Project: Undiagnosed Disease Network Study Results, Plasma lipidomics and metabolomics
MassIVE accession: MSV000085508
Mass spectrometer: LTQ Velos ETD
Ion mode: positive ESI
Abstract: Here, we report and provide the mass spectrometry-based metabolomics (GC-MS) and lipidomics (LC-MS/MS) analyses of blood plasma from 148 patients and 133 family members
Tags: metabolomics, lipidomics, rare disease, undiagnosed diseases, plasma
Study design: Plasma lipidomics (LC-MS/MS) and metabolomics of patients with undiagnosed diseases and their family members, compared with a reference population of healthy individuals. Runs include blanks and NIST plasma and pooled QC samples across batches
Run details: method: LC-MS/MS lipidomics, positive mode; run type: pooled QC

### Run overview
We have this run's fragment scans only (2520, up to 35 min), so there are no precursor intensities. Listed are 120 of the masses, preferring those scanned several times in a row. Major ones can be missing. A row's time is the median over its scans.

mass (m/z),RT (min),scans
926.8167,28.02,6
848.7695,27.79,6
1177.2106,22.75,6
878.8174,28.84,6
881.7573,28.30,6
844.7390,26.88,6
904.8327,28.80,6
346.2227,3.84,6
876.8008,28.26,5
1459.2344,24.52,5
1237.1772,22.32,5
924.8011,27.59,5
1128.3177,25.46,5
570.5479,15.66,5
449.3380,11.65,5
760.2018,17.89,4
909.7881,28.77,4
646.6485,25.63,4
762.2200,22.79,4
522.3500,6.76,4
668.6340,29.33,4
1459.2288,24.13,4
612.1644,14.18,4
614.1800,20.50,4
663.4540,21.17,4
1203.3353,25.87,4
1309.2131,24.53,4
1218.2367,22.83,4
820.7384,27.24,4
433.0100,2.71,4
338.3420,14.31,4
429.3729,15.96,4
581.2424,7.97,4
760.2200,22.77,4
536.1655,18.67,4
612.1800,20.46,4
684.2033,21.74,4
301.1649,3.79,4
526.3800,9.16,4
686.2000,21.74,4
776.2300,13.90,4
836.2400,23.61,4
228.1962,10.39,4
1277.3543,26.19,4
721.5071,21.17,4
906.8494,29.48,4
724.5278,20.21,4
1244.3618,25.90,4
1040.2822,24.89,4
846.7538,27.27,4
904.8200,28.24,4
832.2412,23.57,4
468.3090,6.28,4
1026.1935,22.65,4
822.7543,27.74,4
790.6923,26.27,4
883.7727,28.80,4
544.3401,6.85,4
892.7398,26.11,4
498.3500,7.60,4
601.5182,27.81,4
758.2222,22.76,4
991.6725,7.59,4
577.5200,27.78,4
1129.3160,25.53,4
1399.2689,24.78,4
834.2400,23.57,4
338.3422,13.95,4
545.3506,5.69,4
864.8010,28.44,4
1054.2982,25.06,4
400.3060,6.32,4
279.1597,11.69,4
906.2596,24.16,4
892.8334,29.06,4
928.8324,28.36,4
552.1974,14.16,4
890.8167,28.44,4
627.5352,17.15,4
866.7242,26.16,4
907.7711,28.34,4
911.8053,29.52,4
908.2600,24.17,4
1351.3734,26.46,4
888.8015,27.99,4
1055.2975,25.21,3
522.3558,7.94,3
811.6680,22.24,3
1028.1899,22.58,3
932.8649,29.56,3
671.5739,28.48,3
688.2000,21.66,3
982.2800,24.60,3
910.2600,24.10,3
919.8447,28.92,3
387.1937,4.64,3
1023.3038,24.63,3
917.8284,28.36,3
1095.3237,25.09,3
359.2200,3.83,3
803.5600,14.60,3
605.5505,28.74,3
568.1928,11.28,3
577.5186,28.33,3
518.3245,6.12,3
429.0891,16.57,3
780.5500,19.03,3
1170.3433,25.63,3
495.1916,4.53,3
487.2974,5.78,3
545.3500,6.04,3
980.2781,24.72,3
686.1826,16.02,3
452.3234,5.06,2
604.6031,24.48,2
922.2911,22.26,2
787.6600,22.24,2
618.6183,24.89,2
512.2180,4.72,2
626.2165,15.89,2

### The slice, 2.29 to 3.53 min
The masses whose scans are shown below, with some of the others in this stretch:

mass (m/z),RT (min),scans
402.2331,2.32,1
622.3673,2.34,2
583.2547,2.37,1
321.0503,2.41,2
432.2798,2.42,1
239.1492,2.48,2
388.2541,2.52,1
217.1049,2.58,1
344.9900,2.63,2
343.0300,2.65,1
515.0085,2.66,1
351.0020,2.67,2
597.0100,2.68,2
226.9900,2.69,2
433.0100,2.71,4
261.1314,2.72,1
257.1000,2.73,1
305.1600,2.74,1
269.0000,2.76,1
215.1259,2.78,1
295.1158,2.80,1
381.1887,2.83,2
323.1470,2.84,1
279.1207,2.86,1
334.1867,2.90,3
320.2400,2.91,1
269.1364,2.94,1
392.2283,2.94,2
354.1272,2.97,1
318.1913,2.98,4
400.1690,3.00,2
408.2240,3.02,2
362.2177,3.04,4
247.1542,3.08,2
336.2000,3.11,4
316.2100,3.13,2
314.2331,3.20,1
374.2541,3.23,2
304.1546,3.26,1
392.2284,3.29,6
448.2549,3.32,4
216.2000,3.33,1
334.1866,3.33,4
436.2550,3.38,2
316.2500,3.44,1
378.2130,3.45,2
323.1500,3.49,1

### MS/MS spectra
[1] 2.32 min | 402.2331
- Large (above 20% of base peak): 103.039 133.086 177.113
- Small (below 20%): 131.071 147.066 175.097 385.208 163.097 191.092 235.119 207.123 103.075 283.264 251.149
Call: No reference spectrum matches. Ranked ion formulas (unconfirmed): C16H36NO10+ 0.70; C20H36NO5S+ 0.12. The first would be C16H32O10 as [M+NH4]+. Assuming C16H36NO10+: assigned product ions: 385.208 C16H33O10+, 207.123 C9H19O5+, 191.092 C8H15O5+, 177.113 C8H17O4+, 175.097 C8H15O4+, 163.097 C7H15O4+, 147.066 C6H11O4+, 133.086 C6H13O3+, 131.071 C6H11O3+, 103.075 C5H11O2+, 103.039 C4H7O3+.

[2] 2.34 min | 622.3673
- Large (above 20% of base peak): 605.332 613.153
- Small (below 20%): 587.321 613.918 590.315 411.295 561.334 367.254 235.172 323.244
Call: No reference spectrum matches. No confident formula.

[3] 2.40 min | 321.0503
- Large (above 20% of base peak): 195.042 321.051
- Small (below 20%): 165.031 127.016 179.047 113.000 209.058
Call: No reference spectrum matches. Ranked ion formulas (unconfirmed): C8H19O9P2+ 0.71; C14H15ClNaO5+ 0.14. The first would be C8H18O9P2 as [M+H]+. Assuming C8H19O9P2+: peaks explained: 195.042 C6H12O5P+, 165.031 C5H10O4P+, 127.016 C2H8O4P+.

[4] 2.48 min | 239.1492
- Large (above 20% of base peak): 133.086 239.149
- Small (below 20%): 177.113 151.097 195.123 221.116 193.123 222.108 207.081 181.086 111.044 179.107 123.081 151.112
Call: Likely pentaethylene glycol, OCCOCCOCCOCCOCCO (C10H22O6, [M+H]+). Estimated probability 0.89. Class: Organooxygen compounds.
Possible structures for C10H22O6 [M+H]+ (probability): pentaethylene glycol, OCCOCCOCCOCCOCCO 0.89; not listed 0.11
Peaks: 239.149 precursor; 195.123 C8H19O5+ (C2H4O lost); 177.113 C8H17O4+ from *CCOCCOCCOCCO; 151.097 C6H15O4+ from *OCCOCCOCCO; 133.086 C6H13O3+ from *CCOCCOCCO

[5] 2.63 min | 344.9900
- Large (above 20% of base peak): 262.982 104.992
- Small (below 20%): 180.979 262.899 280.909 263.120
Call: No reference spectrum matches. Ranked ion formulas (unconfirmed): C9H11KN2O8P+ 0.09.

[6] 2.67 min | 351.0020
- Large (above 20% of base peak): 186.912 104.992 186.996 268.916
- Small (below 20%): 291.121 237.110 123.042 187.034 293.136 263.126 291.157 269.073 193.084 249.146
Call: Likely salt cluster ion: C8H12O8Na5+. This scan alone may not settle the call. Estimated probability 0.84.

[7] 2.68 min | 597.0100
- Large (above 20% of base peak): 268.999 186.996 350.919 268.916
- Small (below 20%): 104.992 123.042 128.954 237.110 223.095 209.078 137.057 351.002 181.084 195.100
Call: Likely salt cluster ion: C14H21O14Na8+. Estimated probability 0.94.

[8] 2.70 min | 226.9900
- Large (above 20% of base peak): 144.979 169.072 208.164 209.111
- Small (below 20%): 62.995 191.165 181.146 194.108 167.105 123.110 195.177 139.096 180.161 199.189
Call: Likely inorganic or metal-containing ion. This scan alone may not settle the call. Estimated probability 0.78.

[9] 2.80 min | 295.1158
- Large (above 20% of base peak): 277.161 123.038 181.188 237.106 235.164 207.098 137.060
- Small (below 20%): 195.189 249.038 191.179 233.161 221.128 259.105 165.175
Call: Best ion formula, uncertain: C13H20NaO6+. This ion alone may not settle the call. Some main peaks are unassigned, so the spectrum may be mixed.

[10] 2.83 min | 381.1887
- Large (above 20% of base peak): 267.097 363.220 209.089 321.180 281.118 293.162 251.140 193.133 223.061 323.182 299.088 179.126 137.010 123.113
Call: Best ion formula, uncertain: C18H30NaO7+. This scan alone may not settle the call.

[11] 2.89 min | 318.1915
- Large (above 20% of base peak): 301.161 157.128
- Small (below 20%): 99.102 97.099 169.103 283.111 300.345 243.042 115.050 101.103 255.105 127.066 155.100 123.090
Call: Ion formula C15H28NO6+; adduct and structure open. This scan alone may not settle the call.

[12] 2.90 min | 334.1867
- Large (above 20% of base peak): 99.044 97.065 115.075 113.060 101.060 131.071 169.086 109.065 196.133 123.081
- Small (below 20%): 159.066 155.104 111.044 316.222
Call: Ion formula C15H28NO7+; adduct and structure open. This scan alone may not settle the call. Estimated probability 0.95.
Peaks: 196.133 C11H18NO2+; 169.086 C9H13O3+; 159.066 C7H11O4+; 131.071 C6H11O3+; 123.081 C8H11O+; 115.075 C6H11O2+; 113.060 C6H9O2+; 111.044 C6H7O2+; 109.065 C7H9O+; 101.060 C5H9O2+; 99.044 C5H7O2+; 97.065 C6H9O+

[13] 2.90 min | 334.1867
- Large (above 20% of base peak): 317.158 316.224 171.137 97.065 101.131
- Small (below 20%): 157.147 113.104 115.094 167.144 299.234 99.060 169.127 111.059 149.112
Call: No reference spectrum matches. No confident formula. Low-mass fragments fit 167.144 C11H19O+, 97.065 C6H9O+.

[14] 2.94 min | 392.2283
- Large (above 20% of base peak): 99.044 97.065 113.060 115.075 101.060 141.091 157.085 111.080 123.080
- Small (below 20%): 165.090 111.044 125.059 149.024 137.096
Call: Best ion formula, uncertain: C18H34NO8+. Estimated probability 0.64.
Peaks: 165.090 C10H13O2+; 157.085 C8H13O3+; 149.024 C8H5O3+; 141.091 C8H13O2+; 137.096 C9H13O+; 125.059 C7H9O2+; 123.080 C8H11O+; 115.075 C6H11O2+; 113.060 C6H9O2+; 111.080 C7H11O+; 111.044 C6H7O2+; 101.060 C5H9O2+; 99.044 C5H7O2+; 97.065 C6H9O+

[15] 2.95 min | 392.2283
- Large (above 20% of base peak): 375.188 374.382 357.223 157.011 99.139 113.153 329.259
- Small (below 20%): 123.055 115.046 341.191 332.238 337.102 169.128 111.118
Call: Best ion formula, uncertain: C19H30N5O4+. This scan alone may not settle the call.

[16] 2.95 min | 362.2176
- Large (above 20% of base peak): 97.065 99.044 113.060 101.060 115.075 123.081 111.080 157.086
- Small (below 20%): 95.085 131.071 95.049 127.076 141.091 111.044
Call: C17H32NO7+; most likely C17H28O7 as [M+NH4]+. No structure assigned. Estimated probability 0.77.
Peaks: 157.086 C8H13O3+; 141.091 C8H13O2+; 131.071 C6H11O3+; 127.076 C7H11O2+; 123.081 C8H11O+; 115.075 C6H11O2+; 113.060 C6H9O2+; 111.080 C7H11O+; 111.044 C6H7O2+; 101.060 C5H9O2+; 99.044 C5H7O2+; 97.065 C6H9O+; 95.085 C7H11+; 95.049 C6H7O+

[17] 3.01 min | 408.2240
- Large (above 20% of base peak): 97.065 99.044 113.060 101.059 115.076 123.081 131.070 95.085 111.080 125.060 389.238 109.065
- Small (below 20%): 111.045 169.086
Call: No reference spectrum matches. Ranked ion formulas (unconfirmed): C18H34NO9+ 0.42; C19H38NO4S2+ 0.11. Low-mass fragments fit 125.060 C7H9O2+, 123.081 C8H11O+, 111.045 C6H7O2+, 95.085 C7H11+.

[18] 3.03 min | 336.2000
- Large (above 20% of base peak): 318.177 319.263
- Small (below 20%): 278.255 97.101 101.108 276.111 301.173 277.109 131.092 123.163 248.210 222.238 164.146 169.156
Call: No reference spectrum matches. No confident formula. Low-mass fragments fit 101.108 C5H13N2+, 97.101 C7H13+.

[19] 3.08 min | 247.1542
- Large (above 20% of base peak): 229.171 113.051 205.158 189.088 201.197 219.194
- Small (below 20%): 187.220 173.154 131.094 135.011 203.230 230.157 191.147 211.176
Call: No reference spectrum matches. No confident formula. Mass differences fit C2H2O3 to 173.154. Low-mass fragments fit 173.154 C10H21O2+.

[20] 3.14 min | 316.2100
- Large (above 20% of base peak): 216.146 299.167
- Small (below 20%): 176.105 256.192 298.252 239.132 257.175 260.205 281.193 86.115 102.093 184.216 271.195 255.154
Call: Ion formula C16H30NO5+; adduct and structure open. This scan alone may not settle the call.

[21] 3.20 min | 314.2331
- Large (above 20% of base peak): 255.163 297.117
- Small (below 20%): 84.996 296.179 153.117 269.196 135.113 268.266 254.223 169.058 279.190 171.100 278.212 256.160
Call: Ion formula C17H32NO4+; adduct and structure open. This scan alone may not settle the call. Some main peaks are unassigned, so the spectrum may be mixed.

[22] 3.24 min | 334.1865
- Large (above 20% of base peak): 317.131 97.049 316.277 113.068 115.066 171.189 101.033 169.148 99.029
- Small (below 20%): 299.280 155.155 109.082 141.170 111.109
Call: Ion formula C15H28NO7+; adduct and structure open. This scan alone may not settle the call. Some main peaks are unassigned, so the spectrum may be mixed.

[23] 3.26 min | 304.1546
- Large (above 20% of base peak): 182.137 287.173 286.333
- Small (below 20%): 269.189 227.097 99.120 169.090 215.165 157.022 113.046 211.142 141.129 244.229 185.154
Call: Best ion formula, uncertain: C17H22NO4+. This scan alone may not settle the call.

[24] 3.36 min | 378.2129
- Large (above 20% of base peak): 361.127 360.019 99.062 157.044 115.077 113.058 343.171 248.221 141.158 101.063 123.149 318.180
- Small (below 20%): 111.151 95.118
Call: Best ion formula, uncertain: C17H32NO8+. This scan alone may not settle the call. Some main peaks are unassigned, so the spectrum may be mixed.

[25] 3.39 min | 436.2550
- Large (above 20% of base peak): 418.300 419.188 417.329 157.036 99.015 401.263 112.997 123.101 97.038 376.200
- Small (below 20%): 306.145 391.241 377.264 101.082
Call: Best ion formula, uncertain: C20H38NO9+. This scan alone may not settle the call.

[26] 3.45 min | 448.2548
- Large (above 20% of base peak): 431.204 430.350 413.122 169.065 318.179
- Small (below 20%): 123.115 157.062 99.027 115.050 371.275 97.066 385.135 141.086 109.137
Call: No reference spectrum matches. No confident formula. Low-mass fragments fit 115.050 C4H7N2O2+.

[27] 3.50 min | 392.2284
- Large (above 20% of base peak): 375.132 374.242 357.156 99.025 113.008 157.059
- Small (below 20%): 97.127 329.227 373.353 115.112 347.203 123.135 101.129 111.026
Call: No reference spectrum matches. No confident formula. Low-mass fragments fit 115.112 C7H15O+.

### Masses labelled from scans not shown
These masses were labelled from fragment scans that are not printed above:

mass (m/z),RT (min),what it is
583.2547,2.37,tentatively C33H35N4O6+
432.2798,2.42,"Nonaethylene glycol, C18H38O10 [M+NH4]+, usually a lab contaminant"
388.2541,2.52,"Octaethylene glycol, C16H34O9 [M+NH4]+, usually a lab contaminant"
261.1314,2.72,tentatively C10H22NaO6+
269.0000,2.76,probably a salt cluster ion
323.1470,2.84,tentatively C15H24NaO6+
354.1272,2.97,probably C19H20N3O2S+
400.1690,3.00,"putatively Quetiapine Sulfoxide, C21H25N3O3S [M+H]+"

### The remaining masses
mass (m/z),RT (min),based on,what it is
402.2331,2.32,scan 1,unknown
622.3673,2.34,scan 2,unknown
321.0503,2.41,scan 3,unknown
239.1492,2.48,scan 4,"likely pentaethylene glycol, C10H22O6 [M+H]+, usually a lab contaminant"
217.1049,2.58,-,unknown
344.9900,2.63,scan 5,unknown
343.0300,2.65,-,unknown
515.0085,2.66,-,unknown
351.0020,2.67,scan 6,probably a salt cluster ion
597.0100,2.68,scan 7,probably a salt cluster ion
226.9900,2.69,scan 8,probably an inorganic or metal-containing ion
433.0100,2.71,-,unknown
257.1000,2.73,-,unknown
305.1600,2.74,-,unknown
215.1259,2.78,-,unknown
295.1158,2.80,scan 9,tentatively C13H20NaO6+ (the spectrum may be mixed)
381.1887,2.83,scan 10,tentatively C18H30NaO7+
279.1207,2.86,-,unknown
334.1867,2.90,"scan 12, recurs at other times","probably C15H28NO7+ (perhaps background, or a peak's tail)"
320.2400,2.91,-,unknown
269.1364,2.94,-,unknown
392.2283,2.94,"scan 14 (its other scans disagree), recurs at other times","tentatively C18H34NO8+ (perhaps background, or a peak's tail)"
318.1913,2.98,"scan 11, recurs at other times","probably C15H28NO6+ (perhaps background, or a peak's tail)"
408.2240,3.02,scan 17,unknown
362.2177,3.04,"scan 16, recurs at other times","probably C17H28O7 [M+NH4]+ (perhaps background, or a peak's tail)"
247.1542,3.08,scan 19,unknown
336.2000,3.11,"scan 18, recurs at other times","unknown (perhaps background, or a peak's tail)"
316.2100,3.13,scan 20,probably C16H30NO5+
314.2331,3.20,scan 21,probably C17H32NO4+ (the spectrum may be mixed)
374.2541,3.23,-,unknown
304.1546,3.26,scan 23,tentatively C17H22NO4+
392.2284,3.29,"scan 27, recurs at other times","unknown (perhaps background, or a peak's tail)"
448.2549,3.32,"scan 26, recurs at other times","unknown (perhaps background, or a peak's tail)"
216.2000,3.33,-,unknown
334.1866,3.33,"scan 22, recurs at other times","probably C15H28NO7+ (the spectrum may be mixed) (perhaps background, or a peak's tail)"
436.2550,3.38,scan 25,tentatively C20H38NO9+
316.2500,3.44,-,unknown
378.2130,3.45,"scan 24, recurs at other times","tentatively C17H32NO8+ (the spectrum may be mixed) (perhaps background, or a peak's tail)"
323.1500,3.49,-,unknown